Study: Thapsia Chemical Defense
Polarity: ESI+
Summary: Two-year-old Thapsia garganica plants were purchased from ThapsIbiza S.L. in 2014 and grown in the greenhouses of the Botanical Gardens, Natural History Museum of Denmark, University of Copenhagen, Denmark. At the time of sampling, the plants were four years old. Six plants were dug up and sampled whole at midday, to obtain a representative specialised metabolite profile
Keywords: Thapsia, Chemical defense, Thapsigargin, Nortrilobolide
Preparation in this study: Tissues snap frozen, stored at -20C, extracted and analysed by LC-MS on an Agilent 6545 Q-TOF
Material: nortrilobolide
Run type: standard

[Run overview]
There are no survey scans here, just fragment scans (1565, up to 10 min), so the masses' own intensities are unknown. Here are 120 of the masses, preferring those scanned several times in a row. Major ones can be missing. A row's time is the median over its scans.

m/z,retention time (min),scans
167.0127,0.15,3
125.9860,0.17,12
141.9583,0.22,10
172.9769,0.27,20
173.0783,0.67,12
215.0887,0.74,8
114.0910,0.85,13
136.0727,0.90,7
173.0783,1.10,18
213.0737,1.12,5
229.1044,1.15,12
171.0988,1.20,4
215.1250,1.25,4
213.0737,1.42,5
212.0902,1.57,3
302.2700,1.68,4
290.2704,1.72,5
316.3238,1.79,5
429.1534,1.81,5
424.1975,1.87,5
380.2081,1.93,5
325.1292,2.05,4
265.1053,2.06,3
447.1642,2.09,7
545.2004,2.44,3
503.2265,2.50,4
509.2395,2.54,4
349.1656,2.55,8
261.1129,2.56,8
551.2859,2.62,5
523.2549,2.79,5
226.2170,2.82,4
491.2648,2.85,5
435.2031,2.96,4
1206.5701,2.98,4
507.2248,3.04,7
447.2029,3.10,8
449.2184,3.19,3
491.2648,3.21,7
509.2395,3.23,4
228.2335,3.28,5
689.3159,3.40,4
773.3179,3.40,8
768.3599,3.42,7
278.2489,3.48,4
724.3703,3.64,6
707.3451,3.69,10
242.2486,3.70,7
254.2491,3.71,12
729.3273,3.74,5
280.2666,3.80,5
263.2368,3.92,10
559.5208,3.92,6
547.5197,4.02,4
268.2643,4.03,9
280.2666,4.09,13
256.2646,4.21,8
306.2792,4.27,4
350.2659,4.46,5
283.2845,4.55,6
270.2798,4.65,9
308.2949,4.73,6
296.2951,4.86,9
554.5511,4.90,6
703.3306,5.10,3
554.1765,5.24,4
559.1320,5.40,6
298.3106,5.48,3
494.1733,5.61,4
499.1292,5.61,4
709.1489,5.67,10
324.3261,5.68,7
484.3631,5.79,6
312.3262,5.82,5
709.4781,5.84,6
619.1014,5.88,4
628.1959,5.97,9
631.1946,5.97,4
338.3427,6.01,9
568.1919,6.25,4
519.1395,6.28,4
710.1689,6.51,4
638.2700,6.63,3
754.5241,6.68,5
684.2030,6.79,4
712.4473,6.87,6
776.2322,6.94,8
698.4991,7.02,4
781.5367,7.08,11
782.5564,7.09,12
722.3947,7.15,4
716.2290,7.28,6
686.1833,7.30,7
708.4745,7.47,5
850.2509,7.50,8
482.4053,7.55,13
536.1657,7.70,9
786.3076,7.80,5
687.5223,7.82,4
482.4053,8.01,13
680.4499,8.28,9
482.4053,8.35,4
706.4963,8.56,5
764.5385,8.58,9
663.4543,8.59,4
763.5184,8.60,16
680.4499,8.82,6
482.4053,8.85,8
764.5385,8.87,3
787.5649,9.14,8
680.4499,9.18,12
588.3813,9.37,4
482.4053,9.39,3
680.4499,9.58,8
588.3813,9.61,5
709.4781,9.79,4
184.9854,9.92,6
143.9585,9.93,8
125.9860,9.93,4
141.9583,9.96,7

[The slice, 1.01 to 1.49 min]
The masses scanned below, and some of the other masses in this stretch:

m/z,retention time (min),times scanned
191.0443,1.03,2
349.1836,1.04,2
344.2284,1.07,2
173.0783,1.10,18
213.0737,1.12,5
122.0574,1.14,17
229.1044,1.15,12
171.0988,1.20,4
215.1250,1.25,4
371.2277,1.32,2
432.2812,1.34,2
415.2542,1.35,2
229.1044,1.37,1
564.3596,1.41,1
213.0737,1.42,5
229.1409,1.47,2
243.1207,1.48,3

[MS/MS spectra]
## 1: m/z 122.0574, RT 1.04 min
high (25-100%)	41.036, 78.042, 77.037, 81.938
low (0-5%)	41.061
Ion formula probably C5H9NNaO+. Some main peaks are unassigned, so the spectrum may be mixed.

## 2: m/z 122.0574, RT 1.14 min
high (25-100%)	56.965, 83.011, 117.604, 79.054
Ion formula probably C5H9NNaO+. Some main peaks are unassigned, so the spectrum may be mixed.

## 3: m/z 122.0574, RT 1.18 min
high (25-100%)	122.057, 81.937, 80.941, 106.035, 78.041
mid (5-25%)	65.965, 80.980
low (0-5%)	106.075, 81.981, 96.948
Ion formula probably C5H9NNaO+. A better scan would help confirm this. Some main peaks are unassigned, so the spectrum may be mixed.

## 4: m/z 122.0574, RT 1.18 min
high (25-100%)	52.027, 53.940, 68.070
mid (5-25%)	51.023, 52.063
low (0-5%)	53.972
Ion formula probably C5H9NNaO+. A better scan would help confirm this. Some main peaks are unassigned, so the spectrum may be mixed.

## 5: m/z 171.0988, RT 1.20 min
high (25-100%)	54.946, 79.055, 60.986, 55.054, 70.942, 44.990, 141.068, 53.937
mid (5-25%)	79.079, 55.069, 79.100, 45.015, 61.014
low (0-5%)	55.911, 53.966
No annotation.

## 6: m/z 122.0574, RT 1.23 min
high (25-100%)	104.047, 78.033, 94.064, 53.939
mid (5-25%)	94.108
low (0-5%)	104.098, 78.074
Ion formula probably C5H9NNaO+.

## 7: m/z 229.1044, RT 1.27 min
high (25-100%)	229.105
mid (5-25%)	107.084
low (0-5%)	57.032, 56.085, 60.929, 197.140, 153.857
Small ions: 57.032 C3H5O+. Tentative formulas, best first: C15H17S+, score 0.18.

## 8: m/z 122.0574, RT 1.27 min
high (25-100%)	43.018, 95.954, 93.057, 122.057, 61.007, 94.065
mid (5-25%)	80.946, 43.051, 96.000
Ion formula probably C5H9NNaO+. A better scan would help confirm this.

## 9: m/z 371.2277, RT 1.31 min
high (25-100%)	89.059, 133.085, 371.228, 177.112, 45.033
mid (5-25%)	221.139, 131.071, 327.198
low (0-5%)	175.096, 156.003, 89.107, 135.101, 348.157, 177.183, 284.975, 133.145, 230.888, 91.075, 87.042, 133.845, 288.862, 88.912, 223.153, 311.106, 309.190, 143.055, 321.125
[M+H]+ of C16H34O9, probably Octaethylene glycol, OCCOCCOCCOCCOCCOCCOCCOCCO. Estimated probability 0.89. Likely class: Organooxygen compounds.
Peaks:
  45.033 C2H5O+
  89.059 C4H9O2+
  131.071 C6H11O3+
  133.085 C6H13O3+
  177.112 C8H17O4+ (C8H18O5 lost)
  221.139 C10H21O5+ (C6H14O4 lost)
  371.228 C16H35O9+ (precursor)
Candidates for C16H34O9 [M+H]+, with the chance of each:
  Octaethylene glycol, OCCOCCOCCOCCOCCOCCOCCOCCO, p=89%
  none of these, p=11%

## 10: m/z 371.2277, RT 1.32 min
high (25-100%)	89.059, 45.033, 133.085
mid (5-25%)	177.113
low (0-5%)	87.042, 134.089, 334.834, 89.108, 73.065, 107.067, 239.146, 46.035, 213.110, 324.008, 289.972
[M+H]+ of C16H34O9, probably Octaethylene glycol, OCCOCCOCCOCCOCCOCCOCCOCCO. Estimated probability 0.85.
Peaks:
  45.033 C2H5O+
  89.059 C4H9O2+
  133.085 C6H13O3+
  177.113 C8H17O4+ (C8H18O5 lost)
Candidates for C16H34O9 [M+H]+, with the chance of each:
  Octaethylene glycol, OCCOCCOCCOCCOCCOCCOCCOCCO, p=85%
  none of these, p=15%

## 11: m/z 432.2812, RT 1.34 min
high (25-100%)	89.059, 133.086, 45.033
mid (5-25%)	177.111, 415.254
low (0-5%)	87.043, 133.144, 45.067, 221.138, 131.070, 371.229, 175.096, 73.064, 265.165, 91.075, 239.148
Nonaethylene glycol, OCCOCCOCCOCCOCCOCCOCCOCCOCCO or a close isomer (C18H38O10, [M+NH4]+). Estimated probability 0.92. Likely class: Organooxygen compounds.
Peaks:
  45.033 C2H5O+
  87.043 C4H7O2+
  89.059 C4H9O2+
  133.086 C6H13O3+
  177.111 C8H17O4+
  415.254 C18H39O10+ (NH3 lost)
Candidates for C18H38O10 [M+NH4]+, with the chance of each:
  Nonaethylene glycol, OCCOCCOCCOCCOCCOCCOCCOCCOCCO, p=43%
  none of these, p=57%

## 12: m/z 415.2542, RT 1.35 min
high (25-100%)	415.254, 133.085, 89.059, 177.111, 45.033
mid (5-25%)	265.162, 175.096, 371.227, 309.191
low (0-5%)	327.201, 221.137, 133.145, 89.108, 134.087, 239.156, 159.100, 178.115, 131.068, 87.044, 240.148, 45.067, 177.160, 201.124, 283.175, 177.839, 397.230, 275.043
Appears at about the same time as scan 11, and together they fit one molecule, C18H38O10, as [M+NH4]+ there and [M+H]+ here. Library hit: Nonaethylene glycol; C18H38O10; [M+H]+; OCCOCCOCCOCCOCCOCCOCCOCCOCCO. Class: Organic oxygen compounds > Organooxygen compounds.
Peaks:
  87.044 C4H7O2+
  89.059 C4H9O2+
  133.085 C6H13O3+
  175.096 C8H15O4+
  177.111 C8H17O4+
  221.137 C10H21O5+ (C8H18O5 lost)
  265.162 C12H25O6+ (C6H14O4 lost)
  283.175 C12H27O7+ (C6H12O3 lost)
  309.191 C14H29O7+ (C4H10O3 lost)
  327.201 C14H31O8+ (C4H8O2 lost)
  371.227 C16H35O9+ (C2H4O lost)
  415.254 C18H39O10+ (precursor)

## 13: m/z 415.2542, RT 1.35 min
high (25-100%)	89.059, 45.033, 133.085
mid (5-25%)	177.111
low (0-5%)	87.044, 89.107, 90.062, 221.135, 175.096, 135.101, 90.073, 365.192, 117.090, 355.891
Appears at about the same time as scan 11, and together they fit one molecule, C18H38O10, as [M+NH4]+ there and [M+H]+ here. The ion is then C18H39O10+.
Peaks:
  45.033 C2H5O+
  89.059 C4H9O2+
  133.085 C6H13O3+
  177.111 C8H17O4+

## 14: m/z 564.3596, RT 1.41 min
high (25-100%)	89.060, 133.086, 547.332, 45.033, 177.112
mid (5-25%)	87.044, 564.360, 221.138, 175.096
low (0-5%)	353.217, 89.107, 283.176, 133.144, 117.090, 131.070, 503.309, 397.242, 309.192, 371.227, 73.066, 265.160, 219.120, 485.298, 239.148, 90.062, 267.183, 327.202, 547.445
C24H50O13, [M+NH4]+: dodecaethylene glycol or an isomer (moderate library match). OCCOCCOCCOCCOCCOCCOCCOCCOCCOCCOCCOCCO.
Peaks:
  73.066 C4H9O+
  87.044 C4H7O2+
  89.060 C4H9O2+
  131.070 C6H11O3+
  133.086 C6H13O3+
  175.096 C8H15O4+
  177.112 C8H17O4+
  221.138 C10H21O5+
  309.192 C14H29O7+
  547.332 C24H51O13+ (NH3 lost)
  564.360 C24H54NO13+ (precursor)

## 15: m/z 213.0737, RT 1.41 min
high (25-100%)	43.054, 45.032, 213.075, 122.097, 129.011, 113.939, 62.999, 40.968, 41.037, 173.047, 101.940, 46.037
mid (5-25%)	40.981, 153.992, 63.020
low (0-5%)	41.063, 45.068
Small ions: 45.032 C2H5O+, 43.054 C3H7+, 41.037 C3H5+.

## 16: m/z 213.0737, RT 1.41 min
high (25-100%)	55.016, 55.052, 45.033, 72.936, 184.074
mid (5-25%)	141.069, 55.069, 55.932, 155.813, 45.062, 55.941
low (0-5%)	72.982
Small ions: 141.069 C11H9+, 45.033 C2H5O+.

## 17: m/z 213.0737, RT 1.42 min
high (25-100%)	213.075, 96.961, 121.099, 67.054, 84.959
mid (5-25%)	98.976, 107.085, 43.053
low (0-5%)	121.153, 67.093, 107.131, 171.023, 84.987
Small ions: 107.085 C8H11+, 67.054 C5H7+.

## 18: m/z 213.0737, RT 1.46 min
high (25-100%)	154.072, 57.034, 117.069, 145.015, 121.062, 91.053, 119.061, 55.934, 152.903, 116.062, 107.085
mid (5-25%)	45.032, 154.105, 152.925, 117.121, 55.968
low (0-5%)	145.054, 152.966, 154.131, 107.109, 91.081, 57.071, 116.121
Small ions: 57.034 C3H5O+.

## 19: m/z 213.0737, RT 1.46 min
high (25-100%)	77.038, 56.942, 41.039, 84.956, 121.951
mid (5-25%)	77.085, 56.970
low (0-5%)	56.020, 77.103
Small ions: 77.038 C6H5+, 41.039 C3H5+.

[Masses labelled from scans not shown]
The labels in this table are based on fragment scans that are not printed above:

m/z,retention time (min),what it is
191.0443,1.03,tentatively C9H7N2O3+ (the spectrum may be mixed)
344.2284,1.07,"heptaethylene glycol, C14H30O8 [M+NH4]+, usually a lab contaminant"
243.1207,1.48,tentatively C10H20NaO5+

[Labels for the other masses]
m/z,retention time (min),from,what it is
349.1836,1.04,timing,"probably [M+Na]+ of the molecule that gives 344.2284 (heptaethylene glycol), usually a lab contaminant"
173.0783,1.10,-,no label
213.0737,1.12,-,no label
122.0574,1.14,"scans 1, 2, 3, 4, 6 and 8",tentatively C5H9NNaO+ (the spectrum may be mixed)
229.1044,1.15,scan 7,no label
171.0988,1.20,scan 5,no label
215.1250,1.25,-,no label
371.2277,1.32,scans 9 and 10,"likely Octaethylene glycol, C16H34O9 [M+H]+, usually a lab contaminant"
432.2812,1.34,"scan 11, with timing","probably [M+NH4]+ of the molecule that gives 415.2542 (putatively Nonaethylene glycol), usually a lab contaminant"
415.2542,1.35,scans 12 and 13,"putatively Nonaethylene glycol, C18H38O10 [M+H]+, usually a lab contaminant"
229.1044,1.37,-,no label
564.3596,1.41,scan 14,"tentatively dodecaethylene glycol or an isomer, C24H50O13 [M+NH4]+, usually a lab contaminant"
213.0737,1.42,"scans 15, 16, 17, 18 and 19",no label
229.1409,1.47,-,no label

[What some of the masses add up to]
- At 1.07 min, 2 masses probably come from one molecule, heptaethylene glycol (C14H30O8), usually a lab contaminant: 344.2284 [M+NH4]+ and 349.1836 [M+Na]+.
- At 1.35 min, 2 masses probably come from one molecule, putatively Nonaethylene glycol (C18H38O10), usually a lab contaminant: 415.2542 [M+H]+ and 432.2812 [M+NH4]+.